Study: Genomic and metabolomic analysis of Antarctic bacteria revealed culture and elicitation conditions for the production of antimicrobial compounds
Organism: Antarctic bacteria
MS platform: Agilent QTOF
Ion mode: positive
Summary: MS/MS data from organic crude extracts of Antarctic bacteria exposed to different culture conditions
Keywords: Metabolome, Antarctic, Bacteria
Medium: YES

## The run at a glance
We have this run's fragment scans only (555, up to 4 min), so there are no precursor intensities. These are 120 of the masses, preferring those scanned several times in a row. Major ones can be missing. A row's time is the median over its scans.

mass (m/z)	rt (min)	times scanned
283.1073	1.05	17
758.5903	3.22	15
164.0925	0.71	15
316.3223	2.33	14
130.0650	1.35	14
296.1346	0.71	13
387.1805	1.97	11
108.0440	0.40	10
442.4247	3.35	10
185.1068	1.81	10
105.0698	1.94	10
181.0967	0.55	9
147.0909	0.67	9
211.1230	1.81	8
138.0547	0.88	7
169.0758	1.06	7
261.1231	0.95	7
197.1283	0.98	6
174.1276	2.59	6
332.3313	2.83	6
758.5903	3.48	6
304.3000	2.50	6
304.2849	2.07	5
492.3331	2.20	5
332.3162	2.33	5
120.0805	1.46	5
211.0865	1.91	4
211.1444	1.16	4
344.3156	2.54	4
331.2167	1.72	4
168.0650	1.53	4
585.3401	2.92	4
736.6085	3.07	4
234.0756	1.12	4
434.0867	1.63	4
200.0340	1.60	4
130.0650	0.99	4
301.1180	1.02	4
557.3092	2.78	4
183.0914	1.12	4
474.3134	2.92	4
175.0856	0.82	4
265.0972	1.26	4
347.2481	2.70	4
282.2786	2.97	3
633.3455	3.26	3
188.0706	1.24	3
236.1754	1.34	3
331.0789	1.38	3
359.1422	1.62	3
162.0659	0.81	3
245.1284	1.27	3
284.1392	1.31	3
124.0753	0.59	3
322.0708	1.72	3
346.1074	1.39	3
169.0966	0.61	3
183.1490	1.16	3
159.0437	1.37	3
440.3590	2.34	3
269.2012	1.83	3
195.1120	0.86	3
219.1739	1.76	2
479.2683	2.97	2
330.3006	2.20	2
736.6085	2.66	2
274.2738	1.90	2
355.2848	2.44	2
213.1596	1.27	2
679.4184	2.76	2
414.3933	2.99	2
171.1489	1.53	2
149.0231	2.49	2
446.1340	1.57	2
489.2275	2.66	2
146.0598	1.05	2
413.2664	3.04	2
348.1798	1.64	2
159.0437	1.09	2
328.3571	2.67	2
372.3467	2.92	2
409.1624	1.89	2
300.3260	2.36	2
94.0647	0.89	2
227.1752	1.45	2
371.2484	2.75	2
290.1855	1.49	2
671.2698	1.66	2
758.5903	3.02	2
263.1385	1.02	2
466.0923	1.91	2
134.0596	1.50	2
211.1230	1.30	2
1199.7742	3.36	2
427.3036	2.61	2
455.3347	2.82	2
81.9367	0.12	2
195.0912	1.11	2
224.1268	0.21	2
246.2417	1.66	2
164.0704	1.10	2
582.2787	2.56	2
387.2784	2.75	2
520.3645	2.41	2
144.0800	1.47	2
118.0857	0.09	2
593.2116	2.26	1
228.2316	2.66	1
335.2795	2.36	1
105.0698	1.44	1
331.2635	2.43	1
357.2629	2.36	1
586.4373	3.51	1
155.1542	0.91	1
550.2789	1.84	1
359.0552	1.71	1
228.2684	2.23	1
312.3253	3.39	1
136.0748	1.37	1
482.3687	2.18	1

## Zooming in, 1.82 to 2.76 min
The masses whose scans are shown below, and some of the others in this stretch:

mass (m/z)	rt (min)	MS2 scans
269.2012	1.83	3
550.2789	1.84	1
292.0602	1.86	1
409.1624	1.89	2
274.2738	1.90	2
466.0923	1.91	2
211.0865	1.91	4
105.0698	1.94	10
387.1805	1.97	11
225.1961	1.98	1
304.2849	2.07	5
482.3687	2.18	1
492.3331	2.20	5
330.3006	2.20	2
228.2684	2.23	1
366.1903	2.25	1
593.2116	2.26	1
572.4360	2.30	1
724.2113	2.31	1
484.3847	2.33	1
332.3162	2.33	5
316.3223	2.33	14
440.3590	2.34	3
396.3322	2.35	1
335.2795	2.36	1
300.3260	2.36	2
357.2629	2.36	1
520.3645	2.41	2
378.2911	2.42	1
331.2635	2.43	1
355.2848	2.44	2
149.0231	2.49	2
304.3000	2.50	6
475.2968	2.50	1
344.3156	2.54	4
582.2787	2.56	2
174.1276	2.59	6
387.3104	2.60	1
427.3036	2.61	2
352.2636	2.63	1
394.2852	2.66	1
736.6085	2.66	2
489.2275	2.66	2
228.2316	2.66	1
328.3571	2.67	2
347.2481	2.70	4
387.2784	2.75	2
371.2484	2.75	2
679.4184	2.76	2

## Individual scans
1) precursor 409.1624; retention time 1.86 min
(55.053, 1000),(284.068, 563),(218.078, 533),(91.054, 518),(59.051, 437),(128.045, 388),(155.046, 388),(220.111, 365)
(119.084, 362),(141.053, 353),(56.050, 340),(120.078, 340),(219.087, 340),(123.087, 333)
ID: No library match. No confident formula. Fragments with one fitting formula: 56.050 C3H6N+, 55.053 C4H7+.

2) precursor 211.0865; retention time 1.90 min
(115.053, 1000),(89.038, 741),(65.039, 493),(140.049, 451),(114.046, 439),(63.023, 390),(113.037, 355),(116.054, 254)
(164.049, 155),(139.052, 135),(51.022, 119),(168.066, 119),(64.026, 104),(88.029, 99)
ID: C13H11N2O+; most likely C13H10N2O as [M+H]+. No structure assigned.
Peak assignments: 140.049 C10H6N+ loss of C3H5NO; 115.053 C9H7+ loss of C4H4N2O; 113.037 C9H5+ loss of C4H6N2O; 89.038 C7H5+; 65.039 C5H5+; 63.023 C5H3+; 51.022 C4H3+

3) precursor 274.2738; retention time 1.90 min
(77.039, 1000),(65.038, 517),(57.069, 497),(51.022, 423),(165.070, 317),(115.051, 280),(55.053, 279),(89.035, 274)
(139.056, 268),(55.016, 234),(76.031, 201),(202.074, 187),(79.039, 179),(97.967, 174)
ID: Ion formula probably C16H36NO2+.

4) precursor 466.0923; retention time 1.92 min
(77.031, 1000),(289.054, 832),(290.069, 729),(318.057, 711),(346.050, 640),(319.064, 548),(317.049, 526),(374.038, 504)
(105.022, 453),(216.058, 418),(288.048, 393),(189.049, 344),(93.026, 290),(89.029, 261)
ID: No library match. Candidate ion formulas, none certain: C16H24N3O9S2+, score 0.16.

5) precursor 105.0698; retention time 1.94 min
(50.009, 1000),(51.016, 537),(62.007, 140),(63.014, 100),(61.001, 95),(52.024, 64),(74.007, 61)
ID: Composition C8H9+; not identified further. Much of the strong signal is not assigned to this ion.

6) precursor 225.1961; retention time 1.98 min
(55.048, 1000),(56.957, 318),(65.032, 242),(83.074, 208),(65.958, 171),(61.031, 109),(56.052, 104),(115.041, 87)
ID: Ion formula probably C13H25N2O+. This scan alone may not settle the call. Much of the strong signal is not assigned to this ion.

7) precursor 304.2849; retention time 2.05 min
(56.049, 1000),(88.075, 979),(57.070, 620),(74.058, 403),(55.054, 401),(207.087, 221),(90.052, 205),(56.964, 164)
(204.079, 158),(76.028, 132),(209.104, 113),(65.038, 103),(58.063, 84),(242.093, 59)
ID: C17H38NO3+; most likely C17H37NO3 as [M+H]+. No structure assigned.
Peak assignments: 88.075 C4H10NO+; 74.058 C3H8NO+; 65.038 C5H5+; 57.070 C4H9+; 56.049 C3H6N+; 55.054 C4H7+
Possible structures for C17H37NO3 [M+H]+ (probability): N,N-bis(2-hydroxyethyl)tridecan-1-amine oxide, CCCCCCCCCCCCC[N+]([O-])(CCO)CCO: 0.12; CCCCCCCCCCCC[N+]([O-])(CCO)CCCO (in silico): 0.03; not listed: 0.85

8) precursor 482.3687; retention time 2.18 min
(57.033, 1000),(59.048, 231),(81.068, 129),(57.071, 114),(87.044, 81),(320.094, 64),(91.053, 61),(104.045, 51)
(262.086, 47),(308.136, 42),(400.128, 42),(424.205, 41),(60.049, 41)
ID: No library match. Candidate ion formulas, none certain: C24H52NO8+, score 0.27. Fragments with one fitting formula: 87.044 C4H7O2+, 59.048 C3H7O+, 57.071 C4H9+, 57.033 C3H5O+.

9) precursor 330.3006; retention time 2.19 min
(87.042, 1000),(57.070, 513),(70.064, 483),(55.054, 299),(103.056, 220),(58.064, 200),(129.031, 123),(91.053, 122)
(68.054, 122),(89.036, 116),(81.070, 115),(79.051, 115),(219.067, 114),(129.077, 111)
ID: Composition C19H40NO3+; not identified further. This scan alone may not settle the call.
Peak assignments: 91.053 C7H7+; 87.042 C4H7O2+; 81.070 C6H9+; 57.070 C4H9+; 55.054 C4H7+

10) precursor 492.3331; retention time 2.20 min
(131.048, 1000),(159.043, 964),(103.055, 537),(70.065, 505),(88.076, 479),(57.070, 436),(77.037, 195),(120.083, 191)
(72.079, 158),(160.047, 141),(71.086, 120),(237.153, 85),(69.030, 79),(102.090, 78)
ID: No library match. No confident formula. Fragments with one fitting formula: 88.076 C4H10NO+, 71.086 C5H11+, 70.065 C4H8N+, 57.070 C4H9+. Possible markers: 70.065 (proline immonium).

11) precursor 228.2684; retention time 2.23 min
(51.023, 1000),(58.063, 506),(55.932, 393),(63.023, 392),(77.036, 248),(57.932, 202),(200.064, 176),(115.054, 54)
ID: Ion formula probably C15H34N+. This scan alone may not settle the call.

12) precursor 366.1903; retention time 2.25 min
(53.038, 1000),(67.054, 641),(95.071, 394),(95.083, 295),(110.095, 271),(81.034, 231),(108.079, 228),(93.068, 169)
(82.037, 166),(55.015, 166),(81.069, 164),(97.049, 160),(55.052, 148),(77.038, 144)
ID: Ion formula probably C19H28NO6+.
Peak assignments: 110.095 C7H12N+; 108.079 C7H10N+; 93.068 C7H9+; 81.069 C6H9+; 81.034 C5H5O+; 77.038 C6H5+; 67.054 C5H7+; 53.038 C4H5+

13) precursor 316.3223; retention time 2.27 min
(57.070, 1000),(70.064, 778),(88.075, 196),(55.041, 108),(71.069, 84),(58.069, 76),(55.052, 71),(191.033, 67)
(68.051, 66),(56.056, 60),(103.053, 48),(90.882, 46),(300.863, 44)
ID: [M+H]+ of C19H41NO2; a weak lead is 2-[2-hydroxyethyl(pentadecyl)amino]ethanol, CCCCCCCCCCCCCCCN(CCO)CCO or something close to it.
Peak assignments: 88.075 C4H10NO+; 70.064 C4H8N+; 68.051 C4H6N+; 57.070 C4H9+

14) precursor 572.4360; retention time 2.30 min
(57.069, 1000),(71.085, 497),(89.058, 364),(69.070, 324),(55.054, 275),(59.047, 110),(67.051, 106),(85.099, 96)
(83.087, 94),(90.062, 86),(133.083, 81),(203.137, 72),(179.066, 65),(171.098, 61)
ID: [M+NH4]+ of C28H58O10; a weak lead is CCCCCCCCCCOCCOCCOCCOCCOCCOCCOCCOCCOCCO or something close to it.
Peak assignments: 89.058 C4H9O2+; 85.099 C6H13+; 71.085 C5H11+; 69.070 C5H9+; 57.069 C4H9+; 55.054 C4H7+

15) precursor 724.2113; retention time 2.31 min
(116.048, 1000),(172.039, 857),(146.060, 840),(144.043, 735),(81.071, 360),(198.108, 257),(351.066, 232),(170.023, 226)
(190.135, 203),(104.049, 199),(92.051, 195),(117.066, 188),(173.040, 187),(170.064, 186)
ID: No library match. No confident formula. Fragments with one fitting formula: 81.071 C6H9+.

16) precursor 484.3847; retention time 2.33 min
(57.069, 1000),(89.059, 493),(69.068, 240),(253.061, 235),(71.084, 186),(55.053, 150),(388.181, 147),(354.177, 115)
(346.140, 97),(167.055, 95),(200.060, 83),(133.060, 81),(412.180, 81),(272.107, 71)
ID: C24H54NO8+; most likely C24H50O8 as [M+NH4]+. No structure assigned. This scan alone may not settle the call.
Peak assignments: 167.055 C5H11O6+; 89.059 C4H9O2+; 71.084 C5H11+; 69.068 C5H9+; 57.069 C4H9+; 55.053 C4H7+
Possible structures for C24H50O8 [M+NH4]+ (probability): CCCCCCCCCCOCCOCCOCCOCCOCCOCCOCCO: 0.39; not listed: 0.61

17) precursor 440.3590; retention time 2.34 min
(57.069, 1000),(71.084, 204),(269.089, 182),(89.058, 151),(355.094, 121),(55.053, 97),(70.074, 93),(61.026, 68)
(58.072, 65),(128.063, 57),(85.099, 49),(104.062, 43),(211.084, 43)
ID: C22H50NO7+; most likely C22H46O7 as [M+NH4]+. No structure assigned. Likely class: Organooxygen compounds.
Peak assignments: 89.058 C4H9O2+; 71.084 C5H11+; 57.069 C4H9+; 55.053 C4H7+
Possible structures for C22H46O7 [M+NH4]+ (probability): CCCCCCCCCCOCCOCCOCCOCCOCCOCCO: 0.50; not listed: 0.50

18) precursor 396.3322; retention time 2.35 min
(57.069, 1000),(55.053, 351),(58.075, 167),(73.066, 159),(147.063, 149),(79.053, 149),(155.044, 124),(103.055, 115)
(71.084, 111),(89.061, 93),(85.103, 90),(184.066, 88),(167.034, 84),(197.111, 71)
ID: C20H46NO6+; most likely C20H42O6 as [M+NH4]+. No structure assigned. Likely class: Organooxygen compounds. This scan alone may not settle the call.
Peak assignments: 147.063 C6H11O4+; 103.055 C8H7+; 89.061 C4H9O2+; 79.053 C6H7+; 71.084 C5H11+; 57.069 C4H9+; 55.053 C4H7+
Possible structures for C20H42O6 [M+NH4]+ (probability): 2-[2-[2-[2-(2-decoxyethoxy)ethoxy]ethoxy]ethoxy]ethanol, CCCCCCCCCCOCCOCCOCCOCCOCCO: 0.27; CCCCCCC(C)CCOCCOCCOCCOCCOCCO: 0.04; not listed: 0.69

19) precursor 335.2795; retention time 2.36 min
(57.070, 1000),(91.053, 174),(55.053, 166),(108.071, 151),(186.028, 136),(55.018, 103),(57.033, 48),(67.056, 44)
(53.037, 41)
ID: C18H39O5+; most likely C18H38O5 as [M+H]+. No structure assigned. This scan alone may not settle the call.
Peak assignments: 91.053 C7H7+; 57.070 C4H9+; 57.033 C3H5O+; 55.053 C4H7+; 55.018 C3H3O+; 53.037 C4H5+
Possible structures for C18H38O5 [M+H]+ (probability): 2-[2-[2-(2-decoxyethoxy)ethoxy]ethoxy]ethanol, CCCCCCCCCCOCCOCCOCCOCCO: 0.42; 2-[2-[2-[2-(3-methylnonoxy)ethoxy]ethoxy]ethoxy]ethanol, CCCCCCC(C)CCOCCOCCOCCOCCO: 0.05; not listed: 0.53

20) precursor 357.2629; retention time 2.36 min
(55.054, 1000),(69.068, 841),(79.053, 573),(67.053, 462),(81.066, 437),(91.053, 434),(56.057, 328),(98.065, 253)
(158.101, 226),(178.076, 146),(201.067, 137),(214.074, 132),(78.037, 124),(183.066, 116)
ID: Appears at about the same time as scan 19, and together they fit one molecule, C18H38O5, as [M+H]+ there and [M+Na]+ here. From this scan alone: C20H37O5+; most likely C20H36O5 as [M+H]+. No structure assigned.
Peak assignments: 91.053 C7H7+; 79.053 C6H7+; 69.068 C5H9+; 67.053 C5H7+; 55.054 C4H7+

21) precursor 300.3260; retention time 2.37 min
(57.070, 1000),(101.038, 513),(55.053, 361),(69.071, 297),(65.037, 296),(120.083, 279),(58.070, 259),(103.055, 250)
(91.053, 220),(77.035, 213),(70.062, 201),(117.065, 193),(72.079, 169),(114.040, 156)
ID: Ion formula probably C19H42NO+. This scan alone may not settle the call.

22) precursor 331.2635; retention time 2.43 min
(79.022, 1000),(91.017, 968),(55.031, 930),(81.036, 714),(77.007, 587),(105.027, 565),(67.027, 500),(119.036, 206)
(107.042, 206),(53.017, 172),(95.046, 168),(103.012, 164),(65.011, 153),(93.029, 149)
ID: Composition C22H35O2+; not identified further. This scan alone may not settle the call. Much of the strong signal is not assigned to this ion.

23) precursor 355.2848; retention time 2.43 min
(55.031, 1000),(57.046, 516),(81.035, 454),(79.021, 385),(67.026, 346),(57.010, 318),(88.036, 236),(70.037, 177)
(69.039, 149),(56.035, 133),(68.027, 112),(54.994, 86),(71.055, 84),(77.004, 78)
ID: Composition C21H39O4+; not identified further. This scan alone may not settle the call. Much of the strong signal is not assigned to this ion.

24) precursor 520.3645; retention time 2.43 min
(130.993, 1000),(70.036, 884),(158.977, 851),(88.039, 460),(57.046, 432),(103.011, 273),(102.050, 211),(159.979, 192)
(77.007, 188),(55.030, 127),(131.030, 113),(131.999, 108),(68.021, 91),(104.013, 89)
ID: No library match. No confident formula. Fragments with one fitting formula: 88.039 C3H6NO2+, 57.046 C2H5N2+, 55.030 C2H3N2+.

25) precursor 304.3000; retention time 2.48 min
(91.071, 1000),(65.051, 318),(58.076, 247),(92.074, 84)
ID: Composition C21H38N+; not identified further. Much of the strong signal is not assigned to this ion.

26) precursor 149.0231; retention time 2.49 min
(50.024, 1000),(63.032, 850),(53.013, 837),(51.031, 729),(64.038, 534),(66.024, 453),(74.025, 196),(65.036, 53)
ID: Ion formula probably C8H5O3+. Much of the strong signal is not assigned to this ion.

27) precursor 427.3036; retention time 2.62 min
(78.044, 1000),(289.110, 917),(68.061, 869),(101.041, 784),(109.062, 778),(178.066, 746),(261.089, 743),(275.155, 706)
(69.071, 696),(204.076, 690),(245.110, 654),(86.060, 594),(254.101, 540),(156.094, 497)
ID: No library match. No confident formula. Fragments with one fitting formula: 86.060 C4H8NO+, 69.071 C5H9+.

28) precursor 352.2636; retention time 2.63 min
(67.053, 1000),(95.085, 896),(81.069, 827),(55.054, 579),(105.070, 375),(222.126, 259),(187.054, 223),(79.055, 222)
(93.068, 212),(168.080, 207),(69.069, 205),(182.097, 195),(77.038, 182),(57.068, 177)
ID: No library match. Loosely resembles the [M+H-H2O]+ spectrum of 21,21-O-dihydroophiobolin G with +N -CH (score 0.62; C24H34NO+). Candidate ion formulas, none certain: C24H34NO+, score 0.63. If C24H34NO+: assigned product ions: 222.126 C16H16N+, 182.097 C13H12N+, 168.080 C12H10N+, 105.070 C8H9+, 95.085 C7H11+, 93.068 C7H9+, 81.069 C6H9+, 79.055 C6H7+, 77.038 C6H5+, 69.069 C5H9+, 67.053 C5H7+, 57.068 C4H9+, 55.054 C4H7+.

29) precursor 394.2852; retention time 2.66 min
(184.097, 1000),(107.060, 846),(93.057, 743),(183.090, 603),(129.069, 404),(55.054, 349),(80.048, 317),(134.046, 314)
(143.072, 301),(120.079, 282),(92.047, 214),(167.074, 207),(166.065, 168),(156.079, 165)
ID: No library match. No confident formula. Fragments with one fitting formula: 55.054 C4H7+.

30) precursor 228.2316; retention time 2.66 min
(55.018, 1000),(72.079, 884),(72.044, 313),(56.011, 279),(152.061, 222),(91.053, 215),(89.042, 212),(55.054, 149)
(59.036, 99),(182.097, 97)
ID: Composition C14H30NO+; not identified further. This scan alone may not settle the call.

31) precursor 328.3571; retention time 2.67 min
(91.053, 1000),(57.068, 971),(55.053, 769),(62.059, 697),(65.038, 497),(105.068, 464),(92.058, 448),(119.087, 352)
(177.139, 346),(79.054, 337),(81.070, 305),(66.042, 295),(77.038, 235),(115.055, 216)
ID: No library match. Candidate ion formulas, none certain: C21H46NO+, score 0.44. Fragments with one fitting formula: 81.070 C6H9+, 62.059 C2H8NO+, 57.068 C4H9+, 55.053 C4H7+.

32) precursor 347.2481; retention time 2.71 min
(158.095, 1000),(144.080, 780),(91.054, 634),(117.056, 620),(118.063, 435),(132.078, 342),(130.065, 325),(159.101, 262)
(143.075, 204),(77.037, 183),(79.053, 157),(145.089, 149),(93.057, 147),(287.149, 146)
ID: Ion formula probably C24H31N2+.
Peak assignments: 158.095 C11H12N+; 144.080 C10H10N+; 130.065 C9H8N+; 118.063 C8H8N+; 91.054 C7H7+; 79.053 C6H7+; 77.037 C6H5+
Possible structures for C24H30N2 [M+H]+ (probability): CC1=CC(C)(C)Nc2ccc(C3(C)CC(C)(C)Nc4ccccc43)cc21: 0.16; not listed: 0.84

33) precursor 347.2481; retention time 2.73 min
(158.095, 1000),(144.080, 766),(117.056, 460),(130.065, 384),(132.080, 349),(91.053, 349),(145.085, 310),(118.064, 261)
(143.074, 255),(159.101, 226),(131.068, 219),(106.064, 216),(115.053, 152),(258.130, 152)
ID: Ion formula probably C24H31N2+.
Peak assignments: 158.095 C11H12N+; 144.080 C10H10N+; 132.080 C9H10N+; 130.065 C9H8N+; 118.064 C8H8N+; 115.053 C9H7+; 106.064 C7H8N+; 91.053 C7H7+
Possible structures for C24H30N2 [M+H]+ (probability): CC1=CC(C)(C)Nc2ccc(C3(C)CC(C)(C)Nc4ccccc43)cc21: 0.16; not listed: 0.84

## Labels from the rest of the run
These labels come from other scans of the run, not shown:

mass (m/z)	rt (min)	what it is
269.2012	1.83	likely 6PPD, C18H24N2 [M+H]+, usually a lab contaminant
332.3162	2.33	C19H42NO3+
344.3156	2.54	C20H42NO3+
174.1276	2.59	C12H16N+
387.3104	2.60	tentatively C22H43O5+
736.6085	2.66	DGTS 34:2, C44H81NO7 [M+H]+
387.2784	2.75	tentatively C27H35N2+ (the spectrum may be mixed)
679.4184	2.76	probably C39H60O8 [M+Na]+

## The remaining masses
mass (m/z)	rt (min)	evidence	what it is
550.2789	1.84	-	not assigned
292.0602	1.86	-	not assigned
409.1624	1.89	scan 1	not assigned
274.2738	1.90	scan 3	tentatively C16H36NO2+
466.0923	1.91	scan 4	not assigned
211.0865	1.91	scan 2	probably C13H10N2O [M+H]+
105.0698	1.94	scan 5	probably C8H9+ (the spectrum may be mixed)
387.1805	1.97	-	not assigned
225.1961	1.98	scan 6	tentatively C13H25N2O+ (the spectrum may be mixed)
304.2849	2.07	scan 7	probably C17H37NO3 [M+H]+
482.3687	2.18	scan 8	not assigned
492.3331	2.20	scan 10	not assigned
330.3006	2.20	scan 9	probably C19H40NO3+
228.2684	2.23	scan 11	tentatively C15H34N+
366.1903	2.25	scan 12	tentatively C19H28NO6+
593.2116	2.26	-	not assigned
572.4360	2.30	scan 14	tentatively CCCCCCCCCCOCCOCCOCCOCCOCCOCCOCCOCCOCCO or an isomer, C28H58O10 [M+NH4]+, usually a lab contaminant
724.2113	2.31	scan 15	not assigned
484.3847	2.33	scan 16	probably C24H50O8 [M+NH4]+
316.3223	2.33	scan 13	tentatively 2-[2-hydroxyethyl(pentadecyl)amino]ethanol or an isomer, C19H41NO2 [M+H]+, usually a lab contaminant
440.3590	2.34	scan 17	probably C22H46O7 [M+NH4]+
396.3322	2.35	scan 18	probably C20H42O6 [M+NH4]+
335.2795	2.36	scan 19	probably C18H38O5 [M+H]+
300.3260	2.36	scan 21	tentatively C19H42NO+
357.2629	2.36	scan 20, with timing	probably C20H36O5 [M+H]+, though it may just be [M+Na]+ of the molecule that gives 335.2795 (C18H38O5)
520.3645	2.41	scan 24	not assigned
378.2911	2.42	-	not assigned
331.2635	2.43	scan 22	probably C22H35O2+ (the spectrum may be mixed)
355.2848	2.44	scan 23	probably C21H39O4+ (the spectrum may be mixed)
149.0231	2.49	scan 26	tentatively C8H5O3+ (the spectrum may be mixed)
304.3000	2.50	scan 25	probably C21H38N+ (the spectrum may be mixed)
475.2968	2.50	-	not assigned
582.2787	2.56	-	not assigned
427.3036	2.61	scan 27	not assigned
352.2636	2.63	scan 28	not assigned
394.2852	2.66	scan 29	not assigned
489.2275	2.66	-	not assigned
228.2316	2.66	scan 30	probably C14H30NO+
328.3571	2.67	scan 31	not assigned
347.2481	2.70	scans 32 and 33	tentatively C24H31N2+
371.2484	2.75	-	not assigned